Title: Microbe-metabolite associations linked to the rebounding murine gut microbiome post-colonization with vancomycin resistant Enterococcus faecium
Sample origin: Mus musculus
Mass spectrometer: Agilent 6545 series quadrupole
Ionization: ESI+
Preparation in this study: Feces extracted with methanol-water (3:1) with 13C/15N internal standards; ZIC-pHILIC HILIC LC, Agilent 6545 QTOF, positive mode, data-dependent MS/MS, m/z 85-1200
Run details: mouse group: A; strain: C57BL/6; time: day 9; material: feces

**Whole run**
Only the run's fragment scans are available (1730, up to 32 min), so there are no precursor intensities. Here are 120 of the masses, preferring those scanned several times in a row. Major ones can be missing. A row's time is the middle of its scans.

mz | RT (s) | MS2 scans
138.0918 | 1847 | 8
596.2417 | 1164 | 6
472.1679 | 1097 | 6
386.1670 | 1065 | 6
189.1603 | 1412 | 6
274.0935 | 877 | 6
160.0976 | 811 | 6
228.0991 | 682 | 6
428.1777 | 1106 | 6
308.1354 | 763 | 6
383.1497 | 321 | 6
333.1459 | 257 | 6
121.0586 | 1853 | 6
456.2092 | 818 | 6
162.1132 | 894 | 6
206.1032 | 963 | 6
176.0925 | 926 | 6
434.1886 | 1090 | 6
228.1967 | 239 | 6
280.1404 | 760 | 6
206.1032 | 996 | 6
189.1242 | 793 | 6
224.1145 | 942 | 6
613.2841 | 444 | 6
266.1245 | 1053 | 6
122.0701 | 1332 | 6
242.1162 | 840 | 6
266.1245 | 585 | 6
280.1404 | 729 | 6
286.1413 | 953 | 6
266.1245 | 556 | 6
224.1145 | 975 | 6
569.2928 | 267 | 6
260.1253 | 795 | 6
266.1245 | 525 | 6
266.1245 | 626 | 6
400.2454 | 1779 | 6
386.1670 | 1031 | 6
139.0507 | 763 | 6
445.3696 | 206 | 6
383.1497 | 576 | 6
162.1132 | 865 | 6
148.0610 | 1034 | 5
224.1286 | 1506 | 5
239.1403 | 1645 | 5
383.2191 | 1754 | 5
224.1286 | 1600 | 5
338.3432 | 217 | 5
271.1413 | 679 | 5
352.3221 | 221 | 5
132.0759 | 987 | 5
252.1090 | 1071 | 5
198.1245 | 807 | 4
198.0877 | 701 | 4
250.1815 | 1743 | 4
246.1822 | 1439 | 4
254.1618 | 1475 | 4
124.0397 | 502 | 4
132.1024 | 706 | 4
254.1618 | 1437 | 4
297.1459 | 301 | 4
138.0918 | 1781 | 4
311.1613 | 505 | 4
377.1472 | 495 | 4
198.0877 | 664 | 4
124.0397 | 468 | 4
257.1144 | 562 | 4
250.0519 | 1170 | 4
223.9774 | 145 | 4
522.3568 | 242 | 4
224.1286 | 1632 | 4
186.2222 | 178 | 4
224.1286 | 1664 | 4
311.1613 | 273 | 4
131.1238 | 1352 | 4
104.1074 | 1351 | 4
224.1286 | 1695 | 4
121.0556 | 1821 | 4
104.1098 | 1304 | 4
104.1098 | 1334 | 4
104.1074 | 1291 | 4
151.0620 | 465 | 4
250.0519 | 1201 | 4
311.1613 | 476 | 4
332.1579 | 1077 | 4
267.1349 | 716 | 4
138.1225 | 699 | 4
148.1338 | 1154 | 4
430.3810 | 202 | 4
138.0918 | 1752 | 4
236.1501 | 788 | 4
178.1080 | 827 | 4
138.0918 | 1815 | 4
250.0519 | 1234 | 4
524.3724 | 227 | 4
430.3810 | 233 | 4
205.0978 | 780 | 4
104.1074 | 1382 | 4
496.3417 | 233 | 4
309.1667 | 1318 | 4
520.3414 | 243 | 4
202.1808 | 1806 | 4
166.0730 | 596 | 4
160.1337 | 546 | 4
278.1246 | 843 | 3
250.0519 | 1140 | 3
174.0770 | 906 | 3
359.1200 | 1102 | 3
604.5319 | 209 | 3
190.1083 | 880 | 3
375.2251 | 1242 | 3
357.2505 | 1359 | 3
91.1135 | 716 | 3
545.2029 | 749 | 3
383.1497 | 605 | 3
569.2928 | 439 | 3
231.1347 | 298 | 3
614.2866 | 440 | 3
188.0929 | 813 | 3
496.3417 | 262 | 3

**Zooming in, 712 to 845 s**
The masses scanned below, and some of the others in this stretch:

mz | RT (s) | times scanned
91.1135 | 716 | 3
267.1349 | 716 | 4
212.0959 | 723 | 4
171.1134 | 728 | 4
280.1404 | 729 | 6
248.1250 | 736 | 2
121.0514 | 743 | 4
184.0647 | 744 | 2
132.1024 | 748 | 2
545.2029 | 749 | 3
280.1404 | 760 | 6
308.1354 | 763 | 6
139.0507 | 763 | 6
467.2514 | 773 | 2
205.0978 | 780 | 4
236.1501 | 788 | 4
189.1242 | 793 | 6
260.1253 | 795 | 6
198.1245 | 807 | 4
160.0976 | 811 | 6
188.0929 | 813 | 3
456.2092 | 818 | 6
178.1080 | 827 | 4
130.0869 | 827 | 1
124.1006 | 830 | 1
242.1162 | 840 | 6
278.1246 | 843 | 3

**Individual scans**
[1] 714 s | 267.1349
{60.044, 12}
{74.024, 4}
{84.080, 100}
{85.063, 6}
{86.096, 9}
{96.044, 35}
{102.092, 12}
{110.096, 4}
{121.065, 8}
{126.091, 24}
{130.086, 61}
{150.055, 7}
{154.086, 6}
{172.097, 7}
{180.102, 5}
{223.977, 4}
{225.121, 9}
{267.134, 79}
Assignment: C13H19N2O4+; most likely C13H18N2O4 as [M+H]+. No structure assigned. Estimated probability 0.71. Likely class: Carboxylic acids and derivatives.
Possible structures for C13H18N2O4 [M+H]+ (probability):
12% CC(=O)NC(CCCCn1ccc(=O)cc1)C(=O)O (in silico)
3% CC(=O)NC(CCCC[n+]1cccc(O)c1)C(=O)[O-] (in silico)
85% none of these
Peak formulas, by exact mass:
267.134 = C13H19N2O4+ precursor
180.102 = C10H14NO2+
172.097 = C8H14NO3+
154.086 = C8H12NO2+
150.055 = C8H8NO2+
130.086 = C6H12NO2+
126.091 = C7H12NO+
121.065 = C8H9O+
110.096 = C7H12N+
102.092 = C5H12NO+
96.044 = C5H6NO+
86.096 = C5H12N+
84.080 = C5H10N+
74.024 = C2H4NO2+
60.044 = C2H6NO+

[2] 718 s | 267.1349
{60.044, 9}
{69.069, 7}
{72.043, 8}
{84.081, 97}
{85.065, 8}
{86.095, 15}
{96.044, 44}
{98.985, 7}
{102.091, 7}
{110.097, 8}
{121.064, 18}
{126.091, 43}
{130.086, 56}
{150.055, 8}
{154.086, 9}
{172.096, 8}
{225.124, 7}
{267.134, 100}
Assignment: C13H19N2O4+; most likely C13H18N2O4 as [M+H]+. No structure assigned. Estimated probability 0.71. Likely class: Carboxylic acids and derivatives.
Possible structures for C13H18N2O4 [M+H]+ (probability):
12% CC(=O)NC(CCCCn1ccc(=O)cc1)C(=O)O (in silico)
3% CC(=O)NC(CCCC[n+]1cccc(O)c1)C(=O)[O-] (in silico)
85% none of these
Peak formulas, by exact mass:
267.134 = C13H19N2O4+ precursor
172.096 = C8H14NO3+
154.086 = C8H12NO2+
150.055 = C8H8NO2+
130.086 = C6H12NO2+
126.091 = C7H12NO+
121.064 = C8H9O+
110.097 = C7H12N+
102.091 = C5H12NO+
96.044 = C5H6NO+
86.095 = C5H12N+
85.065 = C5H9O+
84.081 = C5H10N+
72.043 = C3H6NO+
69.069 = C5H9+
60.044 = C2H6NO+

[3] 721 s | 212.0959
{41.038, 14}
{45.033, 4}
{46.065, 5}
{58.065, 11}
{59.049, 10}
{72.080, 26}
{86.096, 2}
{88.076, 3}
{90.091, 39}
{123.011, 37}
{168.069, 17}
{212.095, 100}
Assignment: Ion formula C7H18NO4S+; adduct and structure open. Estimated probability 1.00. Likely class: Organic sulfonic acids and derivatives.
Peak formulas, by exact mass:
212.095 = C7H18NO4S+ precursor
168.069 = C5H14NO3S+
123.011 = C3H7O3S+
90.091 = C4H12NO+
88.076 = C4H10NO+
86.096 = C5H12N+
72.080 = C4H10N+
59.049 = C3H7O+
58.065 = C3H8N+
46.065 = C2H8N+
45.033 = C2H5O+
41.038 = C3H5+

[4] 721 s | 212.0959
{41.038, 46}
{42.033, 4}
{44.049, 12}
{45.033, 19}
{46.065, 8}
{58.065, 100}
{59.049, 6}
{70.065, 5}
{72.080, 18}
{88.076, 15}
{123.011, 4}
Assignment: Ion formula C7H18NO4S+; adduct and structure open. Estimated probability 0.98. Likely class: Organic sulfonic acids and derivatives.
Peak formulas, by exact mass:
123.011 = C3H7O3S+
88.076 = C4H10NO+
72.080 = C4H10N+
70.065 = C4H8N+
59.049 = C3H7O+
58.065 = C3H8N+
46.065 = C2H8N+
45.033 = C2H5O+
44.049 = C2H6N+
41.038 = C3H5+

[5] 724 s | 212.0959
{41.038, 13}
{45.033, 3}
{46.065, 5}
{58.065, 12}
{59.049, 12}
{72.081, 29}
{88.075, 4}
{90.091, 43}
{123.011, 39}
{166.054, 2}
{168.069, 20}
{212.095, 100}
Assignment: Ion formula C7H18NO4S+; adduct and structure open. Estimated probability 1.00. Likely class: Organic sulfonic acids and derivatives.
Peak formulas, by exact mass:
212.095 = C7H18NO4S+ precursor
168.069 = C5H14NO3S+
123.011 = C3H7O3S+
90.091 = C4H12NO+
88.075 = C4H10NO+
72.081 = C4H10N+
59.049 = C3H7O+
58.065 = C3H8N+
46.065 = C2H8N+
45.033 = C2H5O+
41.038 = C3H5+

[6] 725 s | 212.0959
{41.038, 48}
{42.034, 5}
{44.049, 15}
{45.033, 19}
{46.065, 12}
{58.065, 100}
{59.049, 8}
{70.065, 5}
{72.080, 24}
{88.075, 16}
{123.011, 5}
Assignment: Ion formula C7H18NO4S+; adduct and structure open. Estimated probability 0.98. Likely class: Organic sulfonic acids and derivatives.
Peak formulas, by exact mass:
123.011 = C3H7O3S+
88.075 = C4H10NO+
72.080 = C4H10N+
70.065 = C4H8N+
59.049 = C3H7O+
58.065 = C3H8N+
46.065 = C2H8N+
45.033 = C2H5O+
44.049 = C2H6N+
42.034 = C2H4N+
41.038 = C3H5+

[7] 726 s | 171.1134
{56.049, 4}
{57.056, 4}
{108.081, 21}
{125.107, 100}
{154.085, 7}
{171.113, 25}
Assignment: C8H15N2O2+; most likely C8H14N2O2 as [M+H]+. No structure assigned. Estimated probability 0.90. Likely class: Carboxylic acids and derivatives.
Peak formulas, by exact mass:
171.113 = C8H15N2O2+ precursor
154.085 = C8H12NO2+
125.107 = C7H13N2+
108.081 = C7H10N+

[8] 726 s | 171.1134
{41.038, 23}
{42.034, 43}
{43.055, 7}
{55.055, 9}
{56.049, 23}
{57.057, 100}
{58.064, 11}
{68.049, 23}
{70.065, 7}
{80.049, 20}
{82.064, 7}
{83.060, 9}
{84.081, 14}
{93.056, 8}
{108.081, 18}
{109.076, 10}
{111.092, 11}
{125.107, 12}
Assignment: C8H15N2O2+; most likely C8H14N2O2 as [M+H]+. No structure assigned. Estimated probability 0.95.
Peak formulas, by exact mass:
125.107 = C7H13N2+
111.092 = C6H11N2+
109.076 = C6H9N2+
108.081 = C7H10N+
84.081 = C5H10N+
83.060 = C4H7N2+
82.064 = C5H8N+
80.049 = C5H6N+
70.065 = C4H8N+
68.049 = C4H6N+
56.049 = C3H6N+
55.055 = C4H7+
43.055 = C3H7+
42.034 = C2H4N+
41.038 = C3H5+

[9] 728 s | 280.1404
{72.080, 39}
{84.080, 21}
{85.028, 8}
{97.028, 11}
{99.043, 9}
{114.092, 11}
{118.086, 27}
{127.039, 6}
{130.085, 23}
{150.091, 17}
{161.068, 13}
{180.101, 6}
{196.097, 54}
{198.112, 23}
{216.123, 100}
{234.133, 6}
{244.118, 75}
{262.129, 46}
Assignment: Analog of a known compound (CC(C)(C)C(N)C(=O)OCC(=O)C(O)C(O)C(O)CO); mass difference -14.0157, -CH2. So [M+H]+ of C11H21NO7. Reads as one CH2 fewer (demethylated form or lower homolog). Treat the relationship as a lead only.
Peak formulas, by exact mass:
262.129 = C11H20NO6+
244.118 = C11H18NO5+
234.133 = C10H20NO5+
216.123 = C10H18NO4+
198.112 = C10H16NO3+
196.097 = C10H14NO3+
150.091 = C9H12NO+
130.085 = C6H12NO2+
118.086 = C5H12NO2+
114.092 = C6H12NO+
97.028 = C5H5O2+
85.028 = C4H5O2+
84.080 = C5H10N+
72.080 = C4H10N+

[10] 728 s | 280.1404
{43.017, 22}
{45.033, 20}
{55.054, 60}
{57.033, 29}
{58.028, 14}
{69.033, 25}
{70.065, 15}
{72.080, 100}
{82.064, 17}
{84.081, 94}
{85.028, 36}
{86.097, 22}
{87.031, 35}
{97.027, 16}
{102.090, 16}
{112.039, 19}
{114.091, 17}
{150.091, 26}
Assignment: C11H22NO7+; most likely C11H21NO7 as [M+H]+. No structure assigned. Estimated probability 0.95.
Possible structures for C11H21NO7 [M+H]+ (probability):
10% CC(C)C(NCC(=O)C(O)C(O)C(O)CO)C(=O)O
9% N-(1-deoxy-fructopyranos-1-yl)-valine betaine, CC(C)C(NCC1(O)OCC(O)C(O)C1O)C(=O)O
7% N-(1-Deoxy-1-fructosyl)valine, CC(C)C(NCC1(O)OC(CO)C(O)C1O)C(=O)O
74% none of these
Peak formulas, by exact mass:
150.091 = C9H12NO+
114.091 = C6H12NO+
112.039 = C5H6NO2+
102.090 = C5H12NO+
97.027 = C5H5O2+
86.097 = C5H12N+
85.028 = C4H5O2+
84.081 = C5H10N+
82.064 = C5H8N+
72.080 = C4H10N+
70.065 = C4H8N+
69.033 = C4H5O+
58.028 = C2H4NO+
57.033 = C3H5O+
55.054 = C4H7+
45.033 = C2H5O+
43.017 = C2H3O+

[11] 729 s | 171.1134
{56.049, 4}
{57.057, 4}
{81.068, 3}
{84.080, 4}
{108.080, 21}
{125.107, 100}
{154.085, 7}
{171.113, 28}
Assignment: C8H15N2O2+; most likely C8H14N2O2 as [M+H]+. No structure assigned. Estimated probability 0.89. Likely class: Carboxylic acids and derivatives.
Peak formulas, by exact mass:
171.113 = C8H15N2O2+ precursor
154.085 = C8H12NO2+
125.107 = C7H13N2+
108.080 = C7H10N+

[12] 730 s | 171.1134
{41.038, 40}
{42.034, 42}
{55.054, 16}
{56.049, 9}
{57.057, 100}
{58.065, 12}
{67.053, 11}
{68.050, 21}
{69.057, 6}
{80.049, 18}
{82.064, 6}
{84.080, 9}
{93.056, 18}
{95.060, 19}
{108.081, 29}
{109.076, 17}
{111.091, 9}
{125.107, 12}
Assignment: C8H15N2O2+; most likely C8H14N2O2 as [M+H]+. No structure assigned. Estimated probability 0.95.
Peak formulas, by exact mass:
125.107 = C7H13N2+
111.091 = C6H11N2+
109.076 = C6H9N2+
108.081 = C7H10N+
95.060 = C5H7N2+
93.056 = C6H7N+•
84.080 = C5H10N+
82.064 = C5H8N+
80.049 = C5H6N+
68.050 = C4H6N+
67.053 = C5H7+
58.065 = C3H8N+
56.049 = C3H6N+
55.054 = C4H7+
42.034 = C2H4N+
41.038 = C3H5+

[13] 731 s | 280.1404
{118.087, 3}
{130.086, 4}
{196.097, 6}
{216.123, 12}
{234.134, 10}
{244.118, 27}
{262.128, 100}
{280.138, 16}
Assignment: C11H22NO7+; most likely C11H21NO7 as [M+H]+. No structure assigned. Estimated probability 0.99. Likely class: Carboxylic acids and derivatives.
Possible structures for C11H21NO7 [M+H]+ (probability):
10% CC(C)C(NCC(=O)C(O)C(O)C(O)CO)C(=O)O
8% N-(1-Deoxy-1-fructosyl)valine, CC(C)C(NCC1(O)OC(CO)C(O)C1O)C(=O)O
8% N-(1-deoxy-fructopyranos-1-yl)-valine betaine, CC(C)C(NCC1(O)OCC(O)C(O)C1O)C(=O)O
74% none of these
Peak formulas, by exact mass:
280.138 = C11H22NO7+ precursor
262.128 = C11H20NO6+
244.118 = C11H18NO5+
234.134 = C10H20NO5+
216.123 = C10H18NO4+
196.097 = C10H14NO3+

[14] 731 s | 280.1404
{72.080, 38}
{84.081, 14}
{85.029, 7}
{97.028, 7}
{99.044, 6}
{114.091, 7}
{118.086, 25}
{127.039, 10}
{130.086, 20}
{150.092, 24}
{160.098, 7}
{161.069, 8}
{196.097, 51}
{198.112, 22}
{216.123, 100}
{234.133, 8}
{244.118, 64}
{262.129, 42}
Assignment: C11H22NO7+; most likely C11H21NO7 as [M+H]+. No structure assigned. Estimated probability 0.96. Likely class: Carboxylic acids and derivatives.
Possible structures for C11H21NO7 [M+H]+ (probability):
22% CC(C)C(NCC(=O)C(O)C(O)C(O)CO)C(=O)O
20% N-(1-Deoxy-1-fructosyl)valine, CC(C)C(NCC1(O)OC(CO)C(O)C1O)C(=O)O
19% N-(1-deoxy-fructopyranos-1-yl)-valine betaine, CC(C)C(NCC1(O)OCC(O)C(O)C1O)C(=O)O
8% CC(C)C(NC(C=O)C(O)C(O)C(O)CO)C(=O)O
31% none of these
Peak formulas, by exact mass:
262.129 = C11H20NO6+
244.118 = C11H18NO5+
234.133 = C10H20NO5+
216.123 = C10H18NO4+
198.112 = C10H16NO3+
196.097 = C10H14NO3+
150.092 = C9H12NO+
130.086 = C6H12NO2+
127.039 = C6H7O3+
118.086 = C5H12NO2+
114.091 = C6H12NO+
99.044 = C5H7O2+
97.028 = C5H5O2+
85.029 = C4H5O2+
84.081 = C5H10N+
72.080 = C4H10N+

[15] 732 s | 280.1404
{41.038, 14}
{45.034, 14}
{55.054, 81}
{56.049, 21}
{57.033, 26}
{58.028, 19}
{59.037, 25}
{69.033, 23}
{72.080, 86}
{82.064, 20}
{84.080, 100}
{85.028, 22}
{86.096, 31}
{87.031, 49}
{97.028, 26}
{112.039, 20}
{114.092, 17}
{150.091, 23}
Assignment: C11H22NO7+; most likely C11H21NO7 as [M+H]+. No structure assigned. Estimated probability 0.95.
Possible structures for C11H21NO7 [M+H]+ (probability):
10% CC(C)C(NCC(=O)C(O)C(O)C(O)CO)C(=O)O
9% N-(1-deoxy-fructopyranos-1-yl)-valine betaine, CC(C)C(NCC1(O)OCC(O)C(O)C1O)C(=O)O
7% N-(1-Deoxy-1-fructosyl)valine, CC(C)C(NCC1(O)OC(CO)C(O)C1O)C(=O)O
74% none of these
Peak formulas, by exact mass:
150.091 = C9H12NO+
114.092 = C6H12NO+
112.039 = C5H6NO2+
97.028 = C5H5O2+
86.096 = C5H12N+
85.028 = C4H5O2+
84.080 = C5H10N+
82.064 = C5H8N+
72.080 = C4H10N+
69.033 = C4H5O+
58.028 = C2H4NO+
57.033 = C3H5O+
56.049 = C3H6N+
55.054 = C4H7+
45.034 = C2H5O+
41.038 = C3H5+

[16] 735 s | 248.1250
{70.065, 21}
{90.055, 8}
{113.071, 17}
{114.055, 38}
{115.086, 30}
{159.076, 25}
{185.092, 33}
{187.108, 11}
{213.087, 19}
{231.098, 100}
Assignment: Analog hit: 3-hydroxybutyroyl citrulline | CC(O)CC(=O)NC(CCCNC(N)=O)C(=O)O | [M+H]+ | delta -14.0157 | -CH2. Likely C9H17N3O5, observed as [M+H]+. Probably one CH2 fewer (demethylated form or lower homolog); the site is not known. The scaffold is a hypothesis.
Peak formulas, by exact mass:
231.098 = C9H15N2O5+
213.087 = C9H13N2O4+
187.108 = C8H15N2O3+
185.092 = C8H13N2O3+
159.076 = C6H11N2O3+
115.086 = C5H11N2O+
114.055 = C5H8NO2+
113.071 = C5H9N2O+
90.055 = C3H8NO2+
70.065 = C4H8N+

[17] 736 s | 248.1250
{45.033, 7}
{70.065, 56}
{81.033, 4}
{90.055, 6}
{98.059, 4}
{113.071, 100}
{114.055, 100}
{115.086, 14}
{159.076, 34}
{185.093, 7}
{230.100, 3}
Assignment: C9H18N3O5+; most likely C9H17N3O5 as [M+H]+. No structure assigned. Estimated probability 0.99. Likely class: Carboxylic acids and derivatives.
Possible structures for C9H17N3O5 [M+H]+ (probability):
17% CC(O)C(=O)NC(CCCNC(N)=O)C(=O)O (in silico)
4% CC(NC(CCCNC(N)=O)C(=O)O)C(=O)O
79% none of these
Peak formulas, by exact mass:
159.076 = C6H11N2O3+
115.086 = C5H11N2O+
114.055 = C5H8NO2+
113.071 = C5H9N2O+
98.059 = C5H8NO+
90.055 = C3H8NO2+
70.065 = C4H8N+
45.033 = C2H5O+

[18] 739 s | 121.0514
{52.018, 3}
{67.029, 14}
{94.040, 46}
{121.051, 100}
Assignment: Level 2: Purine | C5H4N4 | [M+H]+ | c1ncc2nc[nH]c2n1. Class: Organoheterocyclic compounds > Imidazopyrimidines.
Peak formulas, by exact mass:
121.051 = C5H5N4+ precursor
94.040 = C4H4N3+
67.029 = C3H3N2+
52.018 = C3H2N+

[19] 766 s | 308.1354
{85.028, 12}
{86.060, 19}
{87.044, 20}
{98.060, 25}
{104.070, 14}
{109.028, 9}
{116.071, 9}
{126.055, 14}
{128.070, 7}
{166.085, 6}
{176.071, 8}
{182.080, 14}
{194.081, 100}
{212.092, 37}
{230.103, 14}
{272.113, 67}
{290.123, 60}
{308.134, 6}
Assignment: C12H22NO8+; most likely C12H21NO8 as [M+H]+. No structure assigned. Estimated probability 0.99.
Peak formulas, by exact mass:
308.134 = C12H22NO8+ precursor
290.123 = C12H20NO7+
272.113 = C12H18NO6+
230.103 = C10H16NO5+
212.092 = C10H14NO4+
194.081 = C10H12NO3+
182.080 = C9H12NO3+
176.071 = C10H10NO2+
166.085 = C9H12NO2+
128.070 = C6H10NO2+
126.055 = C6H8NO2+
116.071 = C5H10NO2+
109.028 = C6H5O2+
104.070 = C4H10NO2+
98.060 = C5H8NO+
87.044 = C4H7O2+
86.060 = C4H8NO+
85.028 = C4H5O2+

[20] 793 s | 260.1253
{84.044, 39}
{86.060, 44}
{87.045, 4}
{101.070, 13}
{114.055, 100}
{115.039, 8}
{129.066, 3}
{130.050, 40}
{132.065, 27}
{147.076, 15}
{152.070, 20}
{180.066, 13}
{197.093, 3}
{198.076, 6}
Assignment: C10H18N3O5+; most likely C10H17N3O5 as [M+H]+. No structure assigned. Estimated probability 1.00. Likely class: Carboxylic acids and derivatives.
Possible structures for C10H17N3O5 [M+H]+ (probability):
19% NC(=O)CCCC(=O)NC(CCC(N)=O)C(=O)O (in silico)
81% none of these
Peak formulas, by exact mass:
198.076 = C9H12NO4+
180.066 = C9H10NO3+
152.070 = C8H10NO2+
147.076 = C5H11N2O3+
132.065 = C5H10NO3+
130.050 = C5H8NO3+
115.039 = C5H7O3+
114.055 = C5H8NO2+
101.070 = C4H9N2O+
86.060 = C4H8NO+
84.044 = C4H6NO+

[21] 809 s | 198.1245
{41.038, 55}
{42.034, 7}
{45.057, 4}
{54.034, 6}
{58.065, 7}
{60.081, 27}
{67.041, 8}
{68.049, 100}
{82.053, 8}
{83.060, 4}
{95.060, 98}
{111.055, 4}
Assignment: Ion formula C9H16N3O2+; adduct and structure open. Estimated probability 1.00. Likely class: Carboxylic acids and derivatives.
Peak formulas, by exact mass:
95.060 = C5H7N2+
68.049 = C4H6N+
60.081 = C3H10N+
58.065 = C3H8N+
54.034 = C3H4N+
42.034 = C2H4N+
41.038 = C3H5+

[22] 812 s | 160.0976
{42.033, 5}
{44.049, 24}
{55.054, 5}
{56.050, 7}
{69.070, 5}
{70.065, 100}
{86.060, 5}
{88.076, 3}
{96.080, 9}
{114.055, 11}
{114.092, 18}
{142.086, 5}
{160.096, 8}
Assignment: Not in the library, but it fragments like 1-Methylpiperidine-2-carboxylic acid (CN1CCCCC1C(=O)O) offset by +15.9949 = +O. Formula C7H13NO3, [M+H]+. The formula is firmer than the structure.
Peak formulas, by exact mass:
160.096 = C7H14NO3+ precursor
114.092 = C6H12NO+
96.080 = C6H10N+
86.060 = C4H8NO+
70.065 = C4H8N+
69.070 = C5H9+
56.050 = C3H6N+
55.054 = C4H7+
44.049 = C2H6N+
42.033 = C2H4N+

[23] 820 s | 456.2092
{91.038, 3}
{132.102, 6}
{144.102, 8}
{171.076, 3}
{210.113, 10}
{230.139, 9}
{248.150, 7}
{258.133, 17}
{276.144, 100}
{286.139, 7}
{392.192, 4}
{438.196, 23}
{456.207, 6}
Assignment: C18H34NO12+; most likely C18H33NO12 as [M+H]+. No structure assigned. Estimated probability 0.95.
Possible structures for C18H33NO12 [M+H]+ (probability):
23% CC(C)CC(NCC1(O)OCC(O)C(OC2OC(CO)C(O)C(O)C2O)C1O)C(=O)O
13% CC(C)CC(NCC1(O)OC(CO)C(OC2OC(CO)C(O)C(O)C2O)C1O)C(=O)O
64% none of these
Peak formulas, by exact mass:
456.207 = C18H34NO12+ precursor
438.196 = C18H32NO11+
276.144 = C12H22NO6+
258.133 = C12H20NO5+
210.113 = C11H16NO3+
144.102 = C7H14NO2+
132.102 = C6H14NO2+

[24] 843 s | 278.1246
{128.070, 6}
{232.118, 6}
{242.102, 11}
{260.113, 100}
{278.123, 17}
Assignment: C11H20NO7+; most likely C11H19NO7 as [M+H]+. No structure assigned. Estimated probability 0.99. Likely class: Carboxylic acids and derivatives.
Possible structures for C11H19NO7 [M+H]+ (probability):
27% N-(1-Deoxy-1-fructosyl)proline, O=C(O)C1CCCN1CC1(O)OC(CO)C(O)C1O
16% O=C(O)C1CCCN1CC1(O)OCC(O)C(O)C1O
4% O=C(OCC1OC(O)C(O)C(O)C1O)C1CCCN1
4% O=CC(O)C(O)C(O)C(O)CN1CCCC1C(=O)O (in silico)
49% none of these
Peak formulas, by exact mass:
278.123 = C11H20NO7+ precursor
260.113 = C11H18NO6+
242.102 = C11H16NO5+
232.118 = C10H18NO5+
128.070 = C6H10NO2+

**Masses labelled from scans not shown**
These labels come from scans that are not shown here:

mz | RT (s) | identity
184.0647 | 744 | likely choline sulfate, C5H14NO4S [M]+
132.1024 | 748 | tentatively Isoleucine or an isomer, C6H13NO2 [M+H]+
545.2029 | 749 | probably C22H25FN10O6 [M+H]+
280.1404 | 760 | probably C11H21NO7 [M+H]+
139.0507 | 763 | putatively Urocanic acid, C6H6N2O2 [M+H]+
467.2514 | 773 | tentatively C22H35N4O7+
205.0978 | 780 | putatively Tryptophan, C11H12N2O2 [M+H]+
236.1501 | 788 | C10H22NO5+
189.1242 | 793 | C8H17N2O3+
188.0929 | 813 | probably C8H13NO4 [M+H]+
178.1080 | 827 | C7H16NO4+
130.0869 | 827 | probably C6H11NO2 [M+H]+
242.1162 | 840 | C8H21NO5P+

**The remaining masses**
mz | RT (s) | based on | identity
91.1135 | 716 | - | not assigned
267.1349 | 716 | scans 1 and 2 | probably C13H18N2O4 [M+H]+
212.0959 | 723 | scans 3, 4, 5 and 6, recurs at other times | C7H18NO4S+ (perhaps background, or a peak's tail)
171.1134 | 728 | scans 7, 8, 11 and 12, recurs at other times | probably C8H14N2O2 [M+H]+ (perhaps background, or a peak's tail)
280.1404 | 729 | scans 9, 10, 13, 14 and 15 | probably C11H21NO7 [M+H]+
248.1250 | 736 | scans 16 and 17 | probably C9H17N3O5 [M+H]+
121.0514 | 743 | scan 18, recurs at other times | putatively Purine, C5H4N4 [M+H]+ (perhaps background, or a peak's tail)
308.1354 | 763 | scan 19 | probably C12H21NO8 [M+H]+
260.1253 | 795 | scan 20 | probably C10H17N3O5 [M+H]+
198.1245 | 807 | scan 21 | C9H16N3O2+
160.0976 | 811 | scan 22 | probably C7H13NO3 [M+H]+
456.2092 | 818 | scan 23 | probably C18H33NO12 [M+H]+
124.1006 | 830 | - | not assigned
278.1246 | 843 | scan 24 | probably C11H19NO7 [M+H]+